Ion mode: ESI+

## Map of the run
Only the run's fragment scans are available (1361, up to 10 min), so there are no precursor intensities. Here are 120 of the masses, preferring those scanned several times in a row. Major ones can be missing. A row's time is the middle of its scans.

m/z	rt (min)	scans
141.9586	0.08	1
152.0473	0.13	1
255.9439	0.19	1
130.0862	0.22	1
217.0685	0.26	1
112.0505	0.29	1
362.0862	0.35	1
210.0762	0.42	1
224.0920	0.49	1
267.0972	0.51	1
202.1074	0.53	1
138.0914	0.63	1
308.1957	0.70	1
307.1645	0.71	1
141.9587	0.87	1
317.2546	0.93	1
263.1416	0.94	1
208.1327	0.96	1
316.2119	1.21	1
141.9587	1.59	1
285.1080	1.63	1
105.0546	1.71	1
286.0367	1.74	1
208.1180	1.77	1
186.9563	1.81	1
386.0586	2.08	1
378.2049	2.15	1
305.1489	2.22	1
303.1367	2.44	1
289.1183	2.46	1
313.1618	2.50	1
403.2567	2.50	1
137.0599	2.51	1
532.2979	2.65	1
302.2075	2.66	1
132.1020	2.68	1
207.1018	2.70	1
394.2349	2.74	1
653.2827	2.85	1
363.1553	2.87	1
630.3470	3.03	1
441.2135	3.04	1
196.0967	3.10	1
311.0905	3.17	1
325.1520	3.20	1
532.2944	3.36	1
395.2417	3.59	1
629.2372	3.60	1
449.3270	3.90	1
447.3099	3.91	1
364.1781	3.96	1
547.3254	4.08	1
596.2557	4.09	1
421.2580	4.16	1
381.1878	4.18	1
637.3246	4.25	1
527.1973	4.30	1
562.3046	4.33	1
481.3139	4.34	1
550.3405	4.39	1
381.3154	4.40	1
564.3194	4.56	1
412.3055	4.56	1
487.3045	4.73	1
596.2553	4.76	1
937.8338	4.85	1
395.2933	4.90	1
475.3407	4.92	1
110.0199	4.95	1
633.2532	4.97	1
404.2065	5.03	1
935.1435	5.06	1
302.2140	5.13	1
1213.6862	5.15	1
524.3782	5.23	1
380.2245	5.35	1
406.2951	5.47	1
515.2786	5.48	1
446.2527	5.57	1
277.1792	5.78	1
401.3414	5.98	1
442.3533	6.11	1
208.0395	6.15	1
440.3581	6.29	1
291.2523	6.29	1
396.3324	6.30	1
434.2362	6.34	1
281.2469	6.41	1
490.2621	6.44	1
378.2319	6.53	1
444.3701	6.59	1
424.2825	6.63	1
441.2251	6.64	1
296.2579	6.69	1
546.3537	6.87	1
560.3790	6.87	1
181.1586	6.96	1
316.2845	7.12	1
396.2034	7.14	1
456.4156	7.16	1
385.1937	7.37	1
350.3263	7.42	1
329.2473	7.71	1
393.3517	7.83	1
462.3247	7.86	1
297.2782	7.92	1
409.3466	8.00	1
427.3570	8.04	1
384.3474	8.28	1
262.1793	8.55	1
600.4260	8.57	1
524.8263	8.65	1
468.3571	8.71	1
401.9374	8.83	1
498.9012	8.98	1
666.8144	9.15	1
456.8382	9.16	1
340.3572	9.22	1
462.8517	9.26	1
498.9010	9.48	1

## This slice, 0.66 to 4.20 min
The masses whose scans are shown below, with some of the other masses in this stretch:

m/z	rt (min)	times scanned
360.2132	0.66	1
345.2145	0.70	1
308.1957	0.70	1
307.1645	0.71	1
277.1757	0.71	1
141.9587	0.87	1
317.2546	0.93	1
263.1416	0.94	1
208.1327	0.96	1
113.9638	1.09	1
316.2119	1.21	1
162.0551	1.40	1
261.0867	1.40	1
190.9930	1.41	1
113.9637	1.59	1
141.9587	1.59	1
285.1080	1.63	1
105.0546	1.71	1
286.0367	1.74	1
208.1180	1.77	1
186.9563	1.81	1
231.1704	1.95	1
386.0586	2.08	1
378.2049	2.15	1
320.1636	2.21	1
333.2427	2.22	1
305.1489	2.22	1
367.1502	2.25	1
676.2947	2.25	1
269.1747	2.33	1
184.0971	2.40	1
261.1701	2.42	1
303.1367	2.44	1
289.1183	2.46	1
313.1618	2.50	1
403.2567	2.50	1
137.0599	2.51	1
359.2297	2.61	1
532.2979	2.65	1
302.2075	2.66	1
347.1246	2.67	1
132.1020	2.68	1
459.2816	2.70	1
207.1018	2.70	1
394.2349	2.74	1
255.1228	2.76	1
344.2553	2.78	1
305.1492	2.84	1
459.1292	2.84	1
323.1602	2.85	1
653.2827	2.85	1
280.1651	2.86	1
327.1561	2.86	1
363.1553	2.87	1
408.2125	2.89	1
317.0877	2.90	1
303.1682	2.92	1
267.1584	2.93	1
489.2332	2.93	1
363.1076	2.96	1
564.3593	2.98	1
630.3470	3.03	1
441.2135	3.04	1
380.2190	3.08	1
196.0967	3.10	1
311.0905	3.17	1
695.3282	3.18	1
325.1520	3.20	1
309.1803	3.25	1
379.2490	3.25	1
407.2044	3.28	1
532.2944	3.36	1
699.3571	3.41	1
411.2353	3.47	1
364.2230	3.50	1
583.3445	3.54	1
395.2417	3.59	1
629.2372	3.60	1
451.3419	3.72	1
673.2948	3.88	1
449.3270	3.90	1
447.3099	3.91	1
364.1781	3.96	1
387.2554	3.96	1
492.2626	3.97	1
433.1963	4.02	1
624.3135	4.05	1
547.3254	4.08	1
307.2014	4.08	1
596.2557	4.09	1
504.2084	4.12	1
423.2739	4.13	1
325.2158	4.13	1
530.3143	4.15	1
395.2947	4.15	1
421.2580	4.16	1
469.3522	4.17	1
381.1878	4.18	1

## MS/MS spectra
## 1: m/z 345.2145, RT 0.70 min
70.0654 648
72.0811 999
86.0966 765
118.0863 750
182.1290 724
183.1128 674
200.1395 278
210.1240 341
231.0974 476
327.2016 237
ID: Tentatively Gln-Val-Val, CC(C)C(NC(=O)C(NC(=O)C(N)CCC(N)=O)C(C)C)C(=O)O or a related isomer (C15H28N4O5, [M+H]+). (p = 0.51).
Chance of each structure for C15H28N4O5 [M+H]+: Gln-Val-Val, CC(C)C(NC(=O)C(NC(=O)C(N)CCC(N)=O)C(C)C)C(=O)O: 39%; other: 61%

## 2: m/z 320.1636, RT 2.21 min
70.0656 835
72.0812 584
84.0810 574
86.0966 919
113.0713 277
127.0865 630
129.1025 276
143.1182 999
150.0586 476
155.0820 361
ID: Fragments with one fitting formula: 143.1182 C7H15N2O+, 86.0966 C5H12N+, 84.0810 C5H10N+, 72.0812 C4H10N+, 70.0656 C4H8N+. Often a marker: 86.0966 (leucine or isoleucine immonium), 84.0810 (lysine or pipecolate immonium), 70.0656 (proline immonium); isomers are possible. Tentative formulas, best first: C13H26N3O4S+ 0.52. If right, neutral C13H25N3O4S, [M+H]+. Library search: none.

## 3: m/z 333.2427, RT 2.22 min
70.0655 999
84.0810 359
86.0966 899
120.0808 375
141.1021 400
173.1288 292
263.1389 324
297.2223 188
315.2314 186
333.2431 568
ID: Mass differences fit H2O to 315.2314, 2 H2O to 297.2223. Fragments with one fitting formula: 120.0808 C8H10N+, 86.0966 C5H12N+, 84.0810 C5H10N+, 70.0655 C4H8N+. Often a marker: 120.0808 (phenylalanine immonium), 86.0966 (leucine or isoleucine immonium), 84.0810 (lysine or pipecolate immonium); isomers are possible. Formula: undetermined. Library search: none.

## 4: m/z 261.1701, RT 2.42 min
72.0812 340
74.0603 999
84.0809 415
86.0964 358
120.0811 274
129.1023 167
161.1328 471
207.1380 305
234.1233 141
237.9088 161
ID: Mass differences fit 3 H2O to 207.1380. Fragments with one fitting formula: 120.0811 C8H10N+, 86.0964 C5H12N+, 84.0809 C5H10N+, 74.0603 C3H8NO+, 72.0812 C4H10N+. Often a marker: 120.0811 (phenylalanine immonium), 86.0964 (leucine or isoleucine immonium), 84.0809 (lysine or pipecolate immonium); isomers are possible. Formula: undetermined. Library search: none.

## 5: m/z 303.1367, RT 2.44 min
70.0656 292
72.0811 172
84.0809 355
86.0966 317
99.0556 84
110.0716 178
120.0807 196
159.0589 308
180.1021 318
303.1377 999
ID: Tentative composition C13H23N2O4S+. (p = 0.53)

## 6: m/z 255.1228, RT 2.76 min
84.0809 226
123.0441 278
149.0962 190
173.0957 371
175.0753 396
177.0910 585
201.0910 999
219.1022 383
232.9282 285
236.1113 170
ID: Mass differences fit 2 H2O to 219.1022, 3 H2O to 201.0910. Fragments with one fitting formula: 149.0962 C10H13O+, 123.0441 C7H7O2+, 84.0809 C5H10N+. Often a marker: 84.0809 (lysine or pipecolate immonium); isomers are possible. Formula: undetermined. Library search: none.

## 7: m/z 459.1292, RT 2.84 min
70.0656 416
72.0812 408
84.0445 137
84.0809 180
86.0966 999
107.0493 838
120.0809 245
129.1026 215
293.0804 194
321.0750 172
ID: Tentative composition C16H23N6O8S+. This spectrum alone may not be enough to confirm it. (p = 0.57).
Chance of each structure for C16H22N6O8S [M+H]+: CSc1nc(NC(=O)NC(C(=O)O)C(C)O)c2ncn(C3OC(CO)C(O)C3O)c2n1: 24%; other: 76%

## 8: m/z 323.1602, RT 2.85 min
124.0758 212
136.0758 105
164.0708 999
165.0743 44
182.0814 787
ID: Tentative composition C16H23N2O5+. (p = 0.51)

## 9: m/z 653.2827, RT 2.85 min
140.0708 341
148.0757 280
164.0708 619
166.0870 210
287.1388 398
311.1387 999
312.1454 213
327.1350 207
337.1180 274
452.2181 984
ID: Fragments with one fitting formula: 166.0870 C9H12NO2+, 140.0708 C7H10NO2+. Formula: undetermined. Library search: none.

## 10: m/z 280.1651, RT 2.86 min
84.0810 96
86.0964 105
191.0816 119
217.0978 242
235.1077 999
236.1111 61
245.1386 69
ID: Mass differences fit C2H7N to 235.1077. Tentative composition C14H22N3O3+. (p = 0.66)

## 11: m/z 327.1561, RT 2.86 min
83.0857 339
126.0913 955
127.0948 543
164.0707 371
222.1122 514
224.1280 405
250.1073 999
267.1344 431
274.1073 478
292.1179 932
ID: Mass differences fit C2H4O2 to 267.1344. Tentative composition C15H23N2O6+. (p = 0.50)

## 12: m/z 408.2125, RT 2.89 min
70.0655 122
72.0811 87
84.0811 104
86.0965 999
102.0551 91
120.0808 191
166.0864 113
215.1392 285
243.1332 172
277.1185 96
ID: Tentatively Ile-Glu-Phe, CCC(C)C(N)C(=O)NC(CCC(=O)O)C(=O)NC(Cc1ccccc1)C(=O)O or a related isomer (C20H29N3O6, [M+H]+). (p = 0.52).
Chance of each structure for C20H29N3O6 [M+H]+: Ile-Glu-Phe, CCC(C)C(N)C(=O)NC(CCC(=O)O)C(=O)NC(Cc1ccccc1)C(=O)O: 34%; Leu-Glu-Phe, CC(C)CC(N)C(=O)NC(CCC(=O)O)C(=O)NC(Cc1ccccc1)C(=O)O: 9%; Glu-Ile-Phe, CCC(C)C(NC(=O)C(N)CCC(=O)O)C(=O)NC(Cc1ccccc1)C(=O)O: 4%; other: 53%

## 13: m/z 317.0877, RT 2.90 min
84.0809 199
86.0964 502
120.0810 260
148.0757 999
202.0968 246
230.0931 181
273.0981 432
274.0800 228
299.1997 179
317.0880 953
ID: Mass differences fit CO2 to 273.0981. Fragments with one fitting formula: 120.0810 C8H10N+, 86.0964 C5H12N+, 84.0809 C5H10N+. Often a marker: 120.0810 (phenylalanine immonium), 86.0964 (leucine or isoleucine immonium), 84.0809 (lysine or pipecolate immonium); isomers are possible. Tentative formulas, best first: C14H13N4O5+ 0.27. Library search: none.

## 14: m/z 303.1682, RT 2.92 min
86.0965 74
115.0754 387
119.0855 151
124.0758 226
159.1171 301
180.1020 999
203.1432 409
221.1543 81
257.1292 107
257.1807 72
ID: Tentative composition C17H23N2O3+. (p = 0.61)

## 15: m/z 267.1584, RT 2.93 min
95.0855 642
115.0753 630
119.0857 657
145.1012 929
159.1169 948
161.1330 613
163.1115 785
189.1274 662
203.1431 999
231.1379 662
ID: Mass differences fit 2 H2O to 231.1379, CH2O2 + H2O to 203.1431. Fragments with one fitting formula: 161.1330 C12H17+, 159.1169 C12H15+, 145.1012 C11H13+, 119.0857 C9H11+, 95.0855 C7H11+. Formula: undetermined. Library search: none.

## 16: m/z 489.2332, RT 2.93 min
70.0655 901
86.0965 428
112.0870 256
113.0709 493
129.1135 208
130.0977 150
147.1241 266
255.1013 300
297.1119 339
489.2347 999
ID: C24H33N4O7+; most likely C24H32N4O7 as [M+H]+. No structure assigned. A better scan would help confirm this. (p = 0.81)

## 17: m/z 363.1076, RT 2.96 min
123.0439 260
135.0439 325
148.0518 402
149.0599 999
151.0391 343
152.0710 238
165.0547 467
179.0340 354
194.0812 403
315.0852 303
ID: Fragments with one fitting formula: 152.0710 C8H10NO2+. Formula: undetermined. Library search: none.

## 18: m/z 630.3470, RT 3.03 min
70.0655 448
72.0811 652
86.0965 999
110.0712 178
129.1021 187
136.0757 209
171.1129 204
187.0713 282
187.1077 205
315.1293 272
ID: C27H48N7O10+; most likely C27H47N7O10 as [M+H]+. No structure assigned. (p = 0.89)

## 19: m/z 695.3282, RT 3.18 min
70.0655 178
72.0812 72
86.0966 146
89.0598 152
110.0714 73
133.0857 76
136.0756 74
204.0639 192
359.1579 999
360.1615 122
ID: Fragments with one fitting formula: 110.0714 C5H8N3+, 89.0598 C4H9O2+, 86.0966 C5H12N+, 72.0812 C4H10N+, 70.0655 C4H8N+. Often a marker: 89.0598 (polyethylene glycol unit), 70.0655 (proline immonium); isomers are possible. Formula: undetermined. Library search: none.

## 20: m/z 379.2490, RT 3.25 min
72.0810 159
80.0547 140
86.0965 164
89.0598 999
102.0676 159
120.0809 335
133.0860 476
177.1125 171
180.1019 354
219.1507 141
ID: Fragments with one fitting formula: 133.0860 C6H13O3+, 120.0809 C8H10N+, 89.0598 C4H9O2+, 86.0965 C5H12N+, 72.0810 C4H10N+. Often a marker: 133.0860 (polyethylene glycol unit), 120.0809 (phenylalanine immonium), 89.0598 (polyethylene glycol unit); isomers are possible. Formula: undetermined. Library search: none.

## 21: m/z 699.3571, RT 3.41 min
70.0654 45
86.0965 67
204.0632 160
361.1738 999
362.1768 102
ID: Tentative composition C31H51N6O12+. Another ion of the same compound would help confirm this. (p = 0.57)

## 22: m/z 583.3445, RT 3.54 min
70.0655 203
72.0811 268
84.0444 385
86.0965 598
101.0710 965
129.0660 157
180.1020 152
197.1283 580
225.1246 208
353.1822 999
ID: Tentative composition C27H47N6O8+. Another ion of the same compound would help confirm this. (p = 0.59)

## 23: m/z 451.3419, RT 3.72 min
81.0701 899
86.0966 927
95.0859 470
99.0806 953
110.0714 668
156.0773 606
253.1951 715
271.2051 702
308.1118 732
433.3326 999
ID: Mass differences fit H2O to 433.3326. Fragments with one fitting formula: 110.0714 C5H8N3+, 99.0806 C6H11O+, 95.0859 C7H11+, 86.0966 C5H12N+, 81.0701 C6H9+. Often a marker: 110.0714 (histidine immonium), 86.0966 (leucine or isoleucine immonium); isomers are possible. Tentative formulas, best first: C28H43N4O+ 0.55. If right, neutral C28H42N4O, [M+H]+. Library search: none.

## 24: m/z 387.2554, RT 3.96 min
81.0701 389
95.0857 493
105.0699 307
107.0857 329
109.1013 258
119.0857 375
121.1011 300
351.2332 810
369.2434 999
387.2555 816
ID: Tentative composition C21H39O4S+. May be an in-source fragment. (p = 0.90)

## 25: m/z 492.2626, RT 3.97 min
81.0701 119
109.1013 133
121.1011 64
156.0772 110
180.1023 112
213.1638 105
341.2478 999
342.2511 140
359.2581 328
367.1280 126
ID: C23H42NO8S+; most likely C23H38O8S as [M+NH4]+. No structure assigned.

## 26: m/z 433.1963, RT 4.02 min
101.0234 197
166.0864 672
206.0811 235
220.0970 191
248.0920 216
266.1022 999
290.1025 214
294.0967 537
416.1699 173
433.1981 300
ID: The ion is C22H29N2O7+. (p = 0.92)

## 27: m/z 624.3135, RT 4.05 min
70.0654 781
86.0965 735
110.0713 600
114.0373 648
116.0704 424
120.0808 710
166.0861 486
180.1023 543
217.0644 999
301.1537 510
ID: Fragments with one fitting formula: 120.0808 C8H10N+, 116.0704 C5H10NO2+, 110.0713 C5H8N3+, 86.0965 C5H12N+, 70.0654 C4H8N+. Often a marker: 120.0808 (phenylalanine immonium), 110.0713 (histidine immonium), 86.0965 (leucine or isoleucine immonium); isomers are possible. Formula: undetermined. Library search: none.

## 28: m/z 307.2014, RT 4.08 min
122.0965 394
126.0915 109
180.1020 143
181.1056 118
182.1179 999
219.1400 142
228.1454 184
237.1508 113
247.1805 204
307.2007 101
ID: Mass differences fit C2H4O2 to 247.1805. Fragments with one fitting formula: 126.0915 C7H12NO+, 122.0965 C8H12N+. Tentative formulas, best first: C17H27N2O3+ 0.33. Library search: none.

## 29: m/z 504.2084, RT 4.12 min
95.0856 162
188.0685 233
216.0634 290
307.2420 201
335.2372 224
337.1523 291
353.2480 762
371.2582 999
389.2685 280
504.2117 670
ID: Tentative composition C26H31N3NaO6+. Another ion of the same compound would help confirm this.

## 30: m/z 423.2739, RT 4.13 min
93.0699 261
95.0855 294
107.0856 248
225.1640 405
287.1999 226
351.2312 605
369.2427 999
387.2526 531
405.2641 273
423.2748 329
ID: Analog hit: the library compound | CC(CCC(=O)O)C1CCC2C3C(=O)C(O)C4CC(O)CCC4(C)C3CCC12C | [M+H]+ | delta +15.9949 | +O. Formula C24H38O6, [M+H]+. Treat the relationship as a lead only.

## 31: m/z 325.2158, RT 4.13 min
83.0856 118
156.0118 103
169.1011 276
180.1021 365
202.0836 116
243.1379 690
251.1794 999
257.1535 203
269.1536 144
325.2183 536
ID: The ion is C22H29O2+. (p = 0.92)

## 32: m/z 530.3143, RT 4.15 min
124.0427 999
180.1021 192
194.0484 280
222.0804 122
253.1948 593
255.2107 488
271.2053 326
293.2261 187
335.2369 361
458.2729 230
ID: C27H48NO7S+; most likely C27H47NO7S as [M+H]+. No structure assigned. (p = 0.92)

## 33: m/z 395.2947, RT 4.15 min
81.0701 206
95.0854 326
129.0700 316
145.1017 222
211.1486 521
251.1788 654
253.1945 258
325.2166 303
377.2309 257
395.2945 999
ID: Formula only (level 4): ion C27H39O2+; adduct uncertain.

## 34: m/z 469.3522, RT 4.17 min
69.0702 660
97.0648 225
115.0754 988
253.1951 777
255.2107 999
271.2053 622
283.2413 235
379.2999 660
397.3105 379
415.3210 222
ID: C27H49O6+; most likely C27H48O6 as [M+H]+. No structure assigned. (p = 0.97) Class: Steroids and steroid derivatives.

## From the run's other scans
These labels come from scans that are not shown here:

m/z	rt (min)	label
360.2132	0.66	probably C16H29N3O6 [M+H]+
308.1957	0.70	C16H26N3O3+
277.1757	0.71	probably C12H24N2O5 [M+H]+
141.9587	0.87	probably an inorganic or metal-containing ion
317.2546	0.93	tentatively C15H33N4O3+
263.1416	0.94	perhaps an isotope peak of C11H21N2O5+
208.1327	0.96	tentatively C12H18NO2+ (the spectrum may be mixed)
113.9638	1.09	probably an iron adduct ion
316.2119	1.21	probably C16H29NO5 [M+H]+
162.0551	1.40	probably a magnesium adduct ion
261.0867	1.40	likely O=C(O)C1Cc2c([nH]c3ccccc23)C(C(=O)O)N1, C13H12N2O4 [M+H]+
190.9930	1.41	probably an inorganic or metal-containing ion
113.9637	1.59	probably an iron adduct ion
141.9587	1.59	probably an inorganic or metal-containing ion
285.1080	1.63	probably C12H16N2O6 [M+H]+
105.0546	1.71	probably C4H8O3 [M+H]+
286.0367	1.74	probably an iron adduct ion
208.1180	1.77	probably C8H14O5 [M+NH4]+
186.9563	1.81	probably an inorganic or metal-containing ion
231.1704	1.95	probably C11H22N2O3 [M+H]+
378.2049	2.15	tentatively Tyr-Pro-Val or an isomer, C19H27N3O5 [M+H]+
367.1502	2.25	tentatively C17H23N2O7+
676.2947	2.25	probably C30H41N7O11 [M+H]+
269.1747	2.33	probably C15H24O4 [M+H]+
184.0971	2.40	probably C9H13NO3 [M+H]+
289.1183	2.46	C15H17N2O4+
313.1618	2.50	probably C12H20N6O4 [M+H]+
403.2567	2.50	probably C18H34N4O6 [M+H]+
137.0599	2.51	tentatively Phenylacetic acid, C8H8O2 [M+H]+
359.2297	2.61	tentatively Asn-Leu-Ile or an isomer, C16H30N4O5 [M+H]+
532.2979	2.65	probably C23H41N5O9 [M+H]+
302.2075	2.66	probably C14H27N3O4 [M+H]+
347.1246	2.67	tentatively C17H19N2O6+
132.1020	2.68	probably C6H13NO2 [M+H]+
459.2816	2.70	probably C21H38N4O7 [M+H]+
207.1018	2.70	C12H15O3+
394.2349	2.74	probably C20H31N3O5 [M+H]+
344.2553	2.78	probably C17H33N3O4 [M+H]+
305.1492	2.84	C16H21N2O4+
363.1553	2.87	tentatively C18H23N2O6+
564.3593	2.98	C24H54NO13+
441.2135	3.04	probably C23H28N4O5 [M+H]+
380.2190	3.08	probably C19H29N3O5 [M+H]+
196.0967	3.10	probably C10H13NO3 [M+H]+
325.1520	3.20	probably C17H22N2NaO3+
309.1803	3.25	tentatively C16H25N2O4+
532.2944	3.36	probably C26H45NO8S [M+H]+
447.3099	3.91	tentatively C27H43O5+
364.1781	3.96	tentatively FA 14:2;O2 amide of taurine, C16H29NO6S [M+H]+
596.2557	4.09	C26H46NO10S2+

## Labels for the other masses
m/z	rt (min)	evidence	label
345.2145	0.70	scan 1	tentatively Gln-Val-Val or an isomer, C15H28N4O5 [M+H]+
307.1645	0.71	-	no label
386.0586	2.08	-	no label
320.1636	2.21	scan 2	no label
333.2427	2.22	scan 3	no label
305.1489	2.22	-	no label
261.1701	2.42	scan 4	no label
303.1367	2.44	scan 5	tentatively C13H23N2O4S+
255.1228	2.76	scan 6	no label
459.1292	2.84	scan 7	tentatively C16H23N6O8S+
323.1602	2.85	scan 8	tentatively C16H23N2O5+
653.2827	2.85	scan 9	no label
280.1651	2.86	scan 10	tentatively C14H22N3O3+
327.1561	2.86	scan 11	tentatively C15H23N2O6+
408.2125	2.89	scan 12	tentatively Ile-Glu-Phe or an isomer, C20H29N3O6 [M+H]+
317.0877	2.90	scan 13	no label
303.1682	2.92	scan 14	tentatively C17H23N2O3+
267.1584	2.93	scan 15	no label
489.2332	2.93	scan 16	probably C24H32N4O7 [M+H]+
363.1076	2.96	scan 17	no label
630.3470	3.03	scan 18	probably C27H47N7O10 [M+H]+
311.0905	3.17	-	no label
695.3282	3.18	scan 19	no label
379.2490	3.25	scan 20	no label
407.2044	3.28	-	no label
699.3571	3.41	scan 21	tentatively C31H51N6O12+
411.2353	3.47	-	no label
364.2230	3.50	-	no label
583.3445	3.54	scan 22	tentatively C27H47N6O8+
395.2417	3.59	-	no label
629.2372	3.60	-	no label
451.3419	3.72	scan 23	no label
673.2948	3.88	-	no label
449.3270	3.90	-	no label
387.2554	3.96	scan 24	tentatively C21H39O4S+
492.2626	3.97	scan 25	probably C23H38O8S [M+NH4]+
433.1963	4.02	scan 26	C22H29N2O7+
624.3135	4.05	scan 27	no label
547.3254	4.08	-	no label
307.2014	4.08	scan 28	no label
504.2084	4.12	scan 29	tentatively C26H31N3NaO6+
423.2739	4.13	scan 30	probably C24H38O6 [M+H]+
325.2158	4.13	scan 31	C22H29O2+
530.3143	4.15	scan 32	probably C27H47NO7S [M+H]+
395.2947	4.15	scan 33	C27H39O2+
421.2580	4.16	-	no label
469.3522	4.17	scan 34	probably C27H48O6 [M+H]+
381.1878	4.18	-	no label